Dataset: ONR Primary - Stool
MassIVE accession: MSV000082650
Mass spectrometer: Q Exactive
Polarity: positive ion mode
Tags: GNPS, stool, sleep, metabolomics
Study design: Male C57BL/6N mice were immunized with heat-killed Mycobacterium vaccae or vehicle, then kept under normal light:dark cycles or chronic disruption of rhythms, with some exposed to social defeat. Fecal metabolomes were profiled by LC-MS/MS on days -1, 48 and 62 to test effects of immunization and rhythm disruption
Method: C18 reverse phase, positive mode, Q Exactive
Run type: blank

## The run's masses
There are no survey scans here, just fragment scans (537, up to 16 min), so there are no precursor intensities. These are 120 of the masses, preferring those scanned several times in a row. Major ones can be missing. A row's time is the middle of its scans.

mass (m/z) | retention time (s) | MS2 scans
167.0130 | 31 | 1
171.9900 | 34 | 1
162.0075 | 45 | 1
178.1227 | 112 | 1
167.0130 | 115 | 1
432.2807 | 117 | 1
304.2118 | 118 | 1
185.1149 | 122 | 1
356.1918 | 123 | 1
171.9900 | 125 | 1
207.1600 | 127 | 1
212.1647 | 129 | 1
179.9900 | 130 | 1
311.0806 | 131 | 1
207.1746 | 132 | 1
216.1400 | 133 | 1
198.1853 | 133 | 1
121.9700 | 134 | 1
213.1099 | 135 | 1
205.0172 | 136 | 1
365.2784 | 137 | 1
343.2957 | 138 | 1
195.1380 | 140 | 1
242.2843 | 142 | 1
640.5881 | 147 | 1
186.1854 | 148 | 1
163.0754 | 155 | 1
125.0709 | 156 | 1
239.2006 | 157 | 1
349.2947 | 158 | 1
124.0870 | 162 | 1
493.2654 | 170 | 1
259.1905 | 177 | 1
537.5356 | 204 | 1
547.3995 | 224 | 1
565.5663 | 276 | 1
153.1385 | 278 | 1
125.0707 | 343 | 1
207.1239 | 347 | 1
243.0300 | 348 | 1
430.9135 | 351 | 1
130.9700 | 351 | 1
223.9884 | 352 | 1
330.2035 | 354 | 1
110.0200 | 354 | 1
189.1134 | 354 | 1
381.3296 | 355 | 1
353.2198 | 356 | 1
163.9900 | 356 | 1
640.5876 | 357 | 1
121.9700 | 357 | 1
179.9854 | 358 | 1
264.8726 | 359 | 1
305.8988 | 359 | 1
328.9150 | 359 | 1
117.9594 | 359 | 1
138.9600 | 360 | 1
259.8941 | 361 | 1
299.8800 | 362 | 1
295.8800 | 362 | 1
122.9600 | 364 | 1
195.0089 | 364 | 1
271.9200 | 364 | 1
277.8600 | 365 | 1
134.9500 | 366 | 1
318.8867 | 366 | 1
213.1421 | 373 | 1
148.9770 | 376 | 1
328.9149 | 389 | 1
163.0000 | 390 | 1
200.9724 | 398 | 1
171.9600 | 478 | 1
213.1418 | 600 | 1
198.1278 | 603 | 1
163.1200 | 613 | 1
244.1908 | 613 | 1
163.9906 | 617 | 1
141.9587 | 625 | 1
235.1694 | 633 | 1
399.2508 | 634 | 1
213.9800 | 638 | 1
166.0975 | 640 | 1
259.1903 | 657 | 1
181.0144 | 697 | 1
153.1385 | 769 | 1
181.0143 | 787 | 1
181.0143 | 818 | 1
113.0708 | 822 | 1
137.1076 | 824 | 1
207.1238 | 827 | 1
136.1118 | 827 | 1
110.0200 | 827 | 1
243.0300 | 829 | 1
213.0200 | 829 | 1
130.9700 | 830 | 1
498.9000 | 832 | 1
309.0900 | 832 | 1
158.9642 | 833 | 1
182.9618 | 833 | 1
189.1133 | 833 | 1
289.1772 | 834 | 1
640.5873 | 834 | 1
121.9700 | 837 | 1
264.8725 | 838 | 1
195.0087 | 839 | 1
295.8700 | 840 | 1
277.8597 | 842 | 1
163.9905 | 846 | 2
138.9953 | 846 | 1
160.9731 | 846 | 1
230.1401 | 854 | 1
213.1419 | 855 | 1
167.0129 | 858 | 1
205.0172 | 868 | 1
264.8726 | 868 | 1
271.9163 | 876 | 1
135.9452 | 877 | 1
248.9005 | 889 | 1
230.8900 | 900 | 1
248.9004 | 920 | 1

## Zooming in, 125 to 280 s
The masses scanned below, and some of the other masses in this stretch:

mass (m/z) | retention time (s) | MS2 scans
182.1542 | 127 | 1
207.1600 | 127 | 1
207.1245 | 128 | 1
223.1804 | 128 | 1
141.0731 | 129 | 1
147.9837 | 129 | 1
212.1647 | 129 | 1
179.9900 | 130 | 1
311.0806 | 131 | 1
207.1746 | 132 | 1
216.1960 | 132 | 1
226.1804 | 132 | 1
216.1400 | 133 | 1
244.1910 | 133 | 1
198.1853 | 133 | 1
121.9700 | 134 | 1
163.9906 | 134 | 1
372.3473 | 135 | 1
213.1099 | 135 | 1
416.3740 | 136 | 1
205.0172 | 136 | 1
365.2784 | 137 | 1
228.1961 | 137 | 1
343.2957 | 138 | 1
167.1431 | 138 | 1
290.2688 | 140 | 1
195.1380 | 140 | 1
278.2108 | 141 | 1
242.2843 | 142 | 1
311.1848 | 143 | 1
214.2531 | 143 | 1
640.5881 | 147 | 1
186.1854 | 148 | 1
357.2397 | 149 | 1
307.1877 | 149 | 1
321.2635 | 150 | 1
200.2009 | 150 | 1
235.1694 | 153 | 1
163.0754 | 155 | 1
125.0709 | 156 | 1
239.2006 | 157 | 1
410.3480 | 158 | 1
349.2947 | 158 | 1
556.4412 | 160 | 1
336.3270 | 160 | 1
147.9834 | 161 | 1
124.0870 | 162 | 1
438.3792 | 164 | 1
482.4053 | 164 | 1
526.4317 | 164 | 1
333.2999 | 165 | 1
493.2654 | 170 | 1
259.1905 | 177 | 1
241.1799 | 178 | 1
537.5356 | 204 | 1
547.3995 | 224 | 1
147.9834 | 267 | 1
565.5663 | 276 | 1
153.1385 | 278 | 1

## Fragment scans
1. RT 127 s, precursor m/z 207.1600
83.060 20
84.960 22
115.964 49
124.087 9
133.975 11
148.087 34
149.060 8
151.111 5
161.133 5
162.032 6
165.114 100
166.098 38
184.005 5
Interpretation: Losses from the precursor: C3H6 to 165.114, C3H9N to 148.087. Formula: undetermined. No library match.

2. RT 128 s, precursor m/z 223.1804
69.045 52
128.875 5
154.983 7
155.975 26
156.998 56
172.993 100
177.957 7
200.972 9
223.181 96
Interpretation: Best ion formula, uncertain: C13H23N2O+. This ion alone may not settle the call. Much of the strong signal is not assigned to this ion.

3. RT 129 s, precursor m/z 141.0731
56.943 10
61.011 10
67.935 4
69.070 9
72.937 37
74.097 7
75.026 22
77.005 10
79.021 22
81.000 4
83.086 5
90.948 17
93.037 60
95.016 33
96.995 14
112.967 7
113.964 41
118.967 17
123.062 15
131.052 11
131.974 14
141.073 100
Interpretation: Losses from the precursor: H2O to 123.062. Formula: undetermined. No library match.

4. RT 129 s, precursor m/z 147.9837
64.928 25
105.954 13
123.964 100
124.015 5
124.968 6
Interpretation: Reads as inorganic or metal-containing ion. Estimated probability 0.80.

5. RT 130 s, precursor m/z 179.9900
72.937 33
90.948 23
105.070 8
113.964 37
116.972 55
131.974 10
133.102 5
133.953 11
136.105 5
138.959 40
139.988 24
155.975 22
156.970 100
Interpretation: Reads as inorganic or metal-containing ion. Estimated probability 0.80.

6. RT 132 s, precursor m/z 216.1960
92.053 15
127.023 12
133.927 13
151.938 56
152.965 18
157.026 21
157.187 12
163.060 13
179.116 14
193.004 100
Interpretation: Best ion formula, uncertain: C12H26NO2+.

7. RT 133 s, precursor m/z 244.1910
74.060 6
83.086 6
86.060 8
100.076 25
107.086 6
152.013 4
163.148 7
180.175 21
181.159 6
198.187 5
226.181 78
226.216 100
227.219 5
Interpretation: Likely formula C13H25NO3 ([M+H]+, ion C13H26NO3+). Estimated probability 0.96.
Annotated peaks:
  74.060 C3H8NO+
  83.086 C6H11+
  86.060 C4H8NO+
  100.076 C5H10NO+
  107.086 C8H11+
  163.148 C12H19+
  180.175 C12H22N+
  181.159 C12H21O+
  226.181 C13H24NO2+
Candidates for C13H25NO3 [M+H]+, with the chance of each:
  13-amino-13-oxotridecanoic acid, NC(=O)CCCCCCCCCCCC(=O)O (in silico), p=0.09
  N-Undecanoylglycine, CCCCCCCCCCC(=O)NCC(=O)O, p=0.05
  something else, p=0.86

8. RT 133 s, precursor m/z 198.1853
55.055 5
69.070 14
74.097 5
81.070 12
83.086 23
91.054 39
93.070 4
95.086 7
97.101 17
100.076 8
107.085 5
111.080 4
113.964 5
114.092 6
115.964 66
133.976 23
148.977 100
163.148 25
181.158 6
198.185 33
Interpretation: Composition C12H24NO+; not identified further.

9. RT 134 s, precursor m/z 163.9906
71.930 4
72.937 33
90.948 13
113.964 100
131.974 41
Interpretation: Reads as inorganic or metal-containing ion. Estimated probability 0.80.

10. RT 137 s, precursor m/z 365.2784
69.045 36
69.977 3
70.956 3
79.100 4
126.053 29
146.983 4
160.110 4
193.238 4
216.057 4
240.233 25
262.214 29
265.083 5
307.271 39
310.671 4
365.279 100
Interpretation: [M+Na]+ of C19H38N2O3; probably Lauramidopropyl betaine, CCCCCCCCCCCC(=O)NCCC[N+](C)(C)CC(=O)[O-] or a near isomer. Estimated probability 0.89. Likely class: Carboxylic acids and derivatives.
Annotated peaks:
  69.045 C3H5N2+
  126.053 C4H9NNaO2+
  160.110 C9H15NNa+
  240.233 C15H30NO+
  262.214 C15H29NNaO+
  307.271 C17H36N2NaO+
  365.279 C19H38N2NaO3+ (precursor)

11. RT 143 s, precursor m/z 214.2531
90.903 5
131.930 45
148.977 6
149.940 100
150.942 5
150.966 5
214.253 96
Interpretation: Best ion formula, uncertain: C14H32N+. Much of the strong signal is not assigned to this ion.

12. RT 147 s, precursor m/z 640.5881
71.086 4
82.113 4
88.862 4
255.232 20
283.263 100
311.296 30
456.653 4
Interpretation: Best ion formula, uncertain: C39H78NO5+.
Annotated peaks:
  71.086 C5H11+
  255.232 C16H31O2+
  283.263 C18H35O2+
  311.296 C20H39O2+

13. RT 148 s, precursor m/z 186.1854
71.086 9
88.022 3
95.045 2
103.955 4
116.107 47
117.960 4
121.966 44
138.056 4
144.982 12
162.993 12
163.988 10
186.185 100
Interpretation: Likely formula C11H23NO ([M+H]+, ion C11H24NO+).

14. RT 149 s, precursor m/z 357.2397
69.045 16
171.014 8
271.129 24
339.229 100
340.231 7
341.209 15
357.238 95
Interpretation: Losses from the precursor: H2O to 339.229. Ranked ion formulas (unconfirmed): C18H33N2O5+, score 0.13. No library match.

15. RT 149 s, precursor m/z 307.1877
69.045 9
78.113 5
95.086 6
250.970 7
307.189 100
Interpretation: Best ion formula, uncertain: C16H28NaO4+. This ion alone may not settle the call.

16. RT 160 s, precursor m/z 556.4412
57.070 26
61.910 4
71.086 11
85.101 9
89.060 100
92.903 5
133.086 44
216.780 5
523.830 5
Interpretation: [M+NH4]+ of C28H58O9; probably Octaethylene glycol monododecyl ether, CCCCCCCCCCCCOCCOCCOCCOCCOCCOCCOCCOCCO or a near isomer. Estimated probability 0.73. Likely class: Organooxygen compounds.
Annotated peaks:
  57.070 C4H9+
  71.086 C5H11+
  85.101 C6H13+
  89.060 C4H9O2+
  133.086 C6H13O3+

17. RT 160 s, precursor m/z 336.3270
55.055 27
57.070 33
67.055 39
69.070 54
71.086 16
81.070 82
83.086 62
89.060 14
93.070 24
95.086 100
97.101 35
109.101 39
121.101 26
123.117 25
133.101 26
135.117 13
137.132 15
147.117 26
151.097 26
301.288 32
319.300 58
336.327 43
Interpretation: A weak lead: FA 22:2 amide, C22H41NO, [M+H]+. Estimated probability 0.61.
Annotated peaks:
  55.055 C4H7+
  57.070 C4H9+
  67.055 C5H7+
  69.070 C5H9+
  71.086 C5H11+
  81.070 C6H9+
  83.086 C6H11+
  93.070 C7H9+
  95.086 C7H11+
  97.101 C7H13+
  109.101 C8H13+
  121.101 C9H13+
  123.117 C9H15+
  133.101 C10H13+
  135.117 C10H15+
  137.132 C10H17+
  147.117 C11H15+
  301.288 C22H37+
  319.300 C22H39O+
  336.327 C22H42NO+ (precursor)

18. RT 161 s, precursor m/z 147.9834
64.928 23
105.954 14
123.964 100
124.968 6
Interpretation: Reads as inorganic or metal-containing ion. Estimated probability 0.80.

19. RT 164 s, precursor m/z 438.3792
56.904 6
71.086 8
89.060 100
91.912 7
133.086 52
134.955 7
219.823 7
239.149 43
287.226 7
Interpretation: Likely formula C23H48O6 ([M+NH4]+, ion C23H52NO6+). Estimated probability 0.87. Likely class: Organooxygen compounds.
Annotated peaks:
  71.086 C5H11+
  239.149 C10H23O6+
Candidates for C23H48O6 [M+NH4]+, with the chance of each:
  2-[2-[2-[2-(2-tridecoxyethoxy)ethoxy]ethoxy]ethoxy]ethanol, CCCCCCCCCCCCCOCCOCCOCCOCCOCCO, p=0.13
  CCCCCCCCCCCC(C)OCCOCCOCCOCCOCCO (in silico), p=0.08
  CCCCCCCC(CCCCC)OCCOCCOCCOCCOCCO, p=0.03
  something else, p=0.76

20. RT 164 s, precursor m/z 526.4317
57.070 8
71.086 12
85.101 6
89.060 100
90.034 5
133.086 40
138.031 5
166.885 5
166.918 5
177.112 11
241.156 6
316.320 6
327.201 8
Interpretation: Tentatively CCCCCCCCCCCCCOCCOCCOCCOCCOCCOCCOCCO or a related isomer (C27H56O8, [M+NH4]+). Estimated probability 0.69. Likely class: Organooxygen compounds.
Annotated peaks:
  57.070 C4H9+
  71.086 C5H11+
  85.101 C6H13+
  316.320 C19H42NO2+
  327.201 C14H31O8+

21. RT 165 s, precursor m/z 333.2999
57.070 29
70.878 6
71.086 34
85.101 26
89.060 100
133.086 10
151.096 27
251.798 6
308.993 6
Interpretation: Tentatively 2-[2-(2-tridecoxyethoxy)ethoxy]ethanol, CCCCCCCCCCCCCOCCOCCOCCO or a related isomer (C19H40O4, [M+H]+). Estimated probability 0.64. Likely class: Organooxygen compounds.
Annotated peaks:
  57.070 C4H9+
  71.086 C5H11+
  85.101 C6H13+
  151.096 C6H15O4+

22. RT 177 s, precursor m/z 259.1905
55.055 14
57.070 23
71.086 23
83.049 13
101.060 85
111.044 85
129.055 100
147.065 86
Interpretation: [M+H]+ of C14H26O4; probably Mono(2-ethylhexyl) adipate, CCCCC(CC)COC(=O)CCCCC(=O)O or a near isomer. Estimated probability 0.83. Likely class: Fatty Acyls.
Annotated peaks:
  55.055 C4H7+
  57.070 C4H9+
  71.086 C5H11+
  83.049 C5H7O+
  101.060 C5H9O2+
  111.044 C6H7O2+
  129.055 C6H9O3+
  147.065 C6H11O4+
Candidates for C14H26O4 [M+H]+, with the chance of each:
  Mono(2-ethylhexyl) adipate, CCCCC(CC)COC(=O)CCCCC(=O)O, p=0.20
  Diisobutyl adipate, CC(C)COC(=O)CCCCC(=O)OCC(C)C, p=0.04
  something else, p=0.76

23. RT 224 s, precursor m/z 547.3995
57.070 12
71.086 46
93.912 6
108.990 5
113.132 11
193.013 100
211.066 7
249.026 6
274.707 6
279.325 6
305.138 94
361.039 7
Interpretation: Likely formula C33H54O6 ([M+H]+, ion C33H55O6+). Estimated probability 0.99. Likely class: Benzene and substituted derivatives.
Annotated peaks:
  57.070 C4H9+
  71.086 C5H11+
  113.132 C8H17+
  193.013 C9H5O5+
  305.138 C17H21O5+

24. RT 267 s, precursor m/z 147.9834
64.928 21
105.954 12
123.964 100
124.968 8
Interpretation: Reads as inorganic or metal-containing ion. Estimated probability 0.80.

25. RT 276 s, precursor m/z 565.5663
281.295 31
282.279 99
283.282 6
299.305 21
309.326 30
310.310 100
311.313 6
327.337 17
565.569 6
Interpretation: Tentatively N-[2-(hexadecanoylamino)ethyl]octadecanamide, CCCCCCCCCCCCCCCCCC(=O)NCCNC(=O)CCCCCCCCCCCCCCC or a related isomer (C36H72N2O2, [M+H]+). Estimated probability 0.52. Likely class: Fatty Acyls.
Annotated peaks:
  281.295 C18H37N2+
  282.279 C18H36NO+
  299.305 C18H39N2O+
  309.326 C20H41N2+
  310.310 C20H40NO+
  327.337 C20H43N2O+
  565.569 C36H73N2O2+ (precursor)
Candidates for C36H72N2O2 [M+H]+, with the chance of each:
  N-[2-(hexadecanoylamino)ethyl]octadecanamide, CCCCCCCCCCCCCCCCCC(=O)NCCNC(=O)CCCCCCCCCCCCCCC, p=0.43
  something else, p=0.57

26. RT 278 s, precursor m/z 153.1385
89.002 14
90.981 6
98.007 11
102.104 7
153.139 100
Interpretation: Best ion formula, uncertain: C9H17N2+.

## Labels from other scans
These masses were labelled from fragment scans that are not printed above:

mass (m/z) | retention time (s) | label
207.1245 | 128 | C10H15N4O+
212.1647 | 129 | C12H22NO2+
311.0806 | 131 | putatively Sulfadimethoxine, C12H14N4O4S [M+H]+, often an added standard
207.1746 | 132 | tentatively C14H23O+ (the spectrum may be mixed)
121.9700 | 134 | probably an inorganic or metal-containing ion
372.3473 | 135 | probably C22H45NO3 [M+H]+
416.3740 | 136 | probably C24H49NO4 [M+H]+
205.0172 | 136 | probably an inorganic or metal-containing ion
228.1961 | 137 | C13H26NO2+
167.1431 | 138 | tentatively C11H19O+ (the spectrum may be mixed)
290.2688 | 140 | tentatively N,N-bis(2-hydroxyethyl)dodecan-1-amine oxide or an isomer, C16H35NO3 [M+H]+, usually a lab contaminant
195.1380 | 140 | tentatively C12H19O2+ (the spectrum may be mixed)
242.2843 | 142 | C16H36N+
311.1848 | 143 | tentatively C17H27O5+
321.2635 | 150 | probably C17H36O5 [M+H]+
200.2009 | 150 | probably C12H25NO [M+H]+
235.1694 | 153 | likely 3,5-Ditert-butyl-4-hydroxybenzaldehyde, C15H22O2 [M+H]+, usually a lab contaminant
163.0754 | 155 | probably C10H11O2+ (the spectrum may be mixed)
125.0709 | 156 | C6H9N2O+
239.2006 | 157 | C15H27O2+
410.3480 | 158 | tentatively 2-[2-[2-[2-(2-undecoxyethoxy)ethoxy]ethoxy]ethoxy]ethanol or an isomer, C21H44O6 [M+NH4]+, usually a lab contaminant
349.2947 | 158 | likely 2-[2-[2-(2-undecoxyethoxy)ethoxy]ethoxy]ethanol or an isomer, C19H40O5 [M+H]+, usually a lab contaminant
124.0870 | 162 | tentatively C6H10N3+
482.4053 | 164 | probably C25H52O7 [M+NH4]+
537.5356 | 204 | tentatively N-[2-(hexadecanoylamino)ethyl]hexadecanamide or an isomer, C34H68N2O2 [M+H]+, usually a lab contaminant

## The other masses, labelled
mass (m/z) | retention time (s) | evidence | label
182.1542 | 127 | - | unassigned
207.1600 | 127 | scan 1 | unassigned
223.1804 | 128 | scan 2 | tentatively C13H23N2O+ (the spectrum may be mixed)
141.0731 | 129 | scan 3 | unassigned
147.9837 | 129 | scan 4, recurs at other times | probably an inorganic or metal-containing ion (perhaps background, or a peak's tail)
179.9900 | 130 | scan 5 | probably an inorganic or metal-containing ion
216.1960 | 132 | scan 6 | tentatively C12H26NO2+
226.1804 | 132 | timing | probably [M+H-H2O]+ of the molecule that gives 244.1910 (C13H25NO3)
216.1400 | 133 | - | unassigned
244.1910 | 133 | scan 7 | probably C13H25NO3 [M+H]+
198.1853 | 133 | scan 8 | probably C12H24NO+
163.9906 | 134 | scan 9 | probably an inorganic or metal-containing ion
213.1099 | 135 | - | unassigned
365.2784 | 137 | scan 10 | likely Lauramidopropyl betaine or an isomer, C19H38N2O3 [M+Na]+, usually a lab contaminant
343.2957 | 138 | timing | probably [M+H]+ of the molecule that gives 365.2784 (likely Lauramidopropyl betaine or an isomer), usually a lab contaminant
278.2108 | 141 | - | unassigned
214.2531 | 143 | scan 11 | tentatively C14H32N+ (the spectrum may be mixed)
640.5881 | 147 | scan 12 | tentatively C39H78NO5+
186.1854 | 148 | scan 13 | probably C11H23NO [M+H]+
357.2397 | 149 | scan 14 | unassigned
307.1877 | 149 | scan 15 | tentatively C16H28NaO4+
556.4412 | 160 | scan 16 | likely Octaethylene glycol monododecyl ether or an isomer, C28H58O9 [M+NH4]+, usually a lab contaminant
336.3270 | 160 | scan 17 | tentatively FA 22:2 amide, C22H41NO [M+H]+, usually a lab contaminant
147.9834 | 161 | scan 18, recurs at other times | probably an inorganic or metal-containing ion (perhaps background, or a peak's tail)
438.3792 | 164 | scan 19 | probably C23H48O6 [M+NH4]+
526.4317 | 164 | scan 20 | tentatively CCCCCCCCCCCCCOCCOCCOCCOCCOCCOCCOCCO or an isomer, C27H56O8 [M+NH4]+, usually a lab contaminant
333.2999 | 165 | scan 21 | tentatively 2-[2-(2-tridecoxyethoxy)ethoxy]ethanol or an isomer, C19H40O4 [M+H]+, usually a lab contaminant
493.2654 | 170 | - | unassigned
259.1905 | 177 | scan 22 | likely Mono(2-ethylhexyl) adipate or an isomer, C14H26O4 [M+H]+, usually a lab contaminant
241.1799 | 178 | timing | probably [M+H-H2O]+ of the molecule that gives 259.1905 (likely Mono(2-ethylhexyl) adipate or an isomer), usually a lab contaminant
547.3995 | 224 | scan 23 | probably C33H54O6 [M+H]+
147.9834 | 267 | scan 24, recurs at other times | probably an inorganic or metal-containing ion (perhaps background, or a peak's tail)
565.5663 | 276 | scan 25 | tentatively N-[2-(hexadecanoylamino)ethyl]octadecanamide or an isomer, C36H72N2O2 [M+H]+, usually a lab contaminant
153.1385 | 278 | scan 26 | tentatively C9H17N2+

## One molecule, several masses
- At 133 s, 2 masses probably come from one molecule, C13H25NO3: 244.1910 [M+H]+ and 226.1804 [M+H-H2O]+.
- At 137 s, 2 masses probably come from one molecule, likely Lauramidopropyl betaine or an isomer (C19H38N2O3), usually a lab contaminant: 365.2784 [M+Na]+ and 343.2957 [M+H]+.
- At 177 s, 2 masses probably come from one molecule, likely Mono(2-ethylhexyl) adipate or an isomer (C14H26O4), usually a lab contaminant: 259.1905 [M+H]+ and 241.1799 [M+H-H2O]+.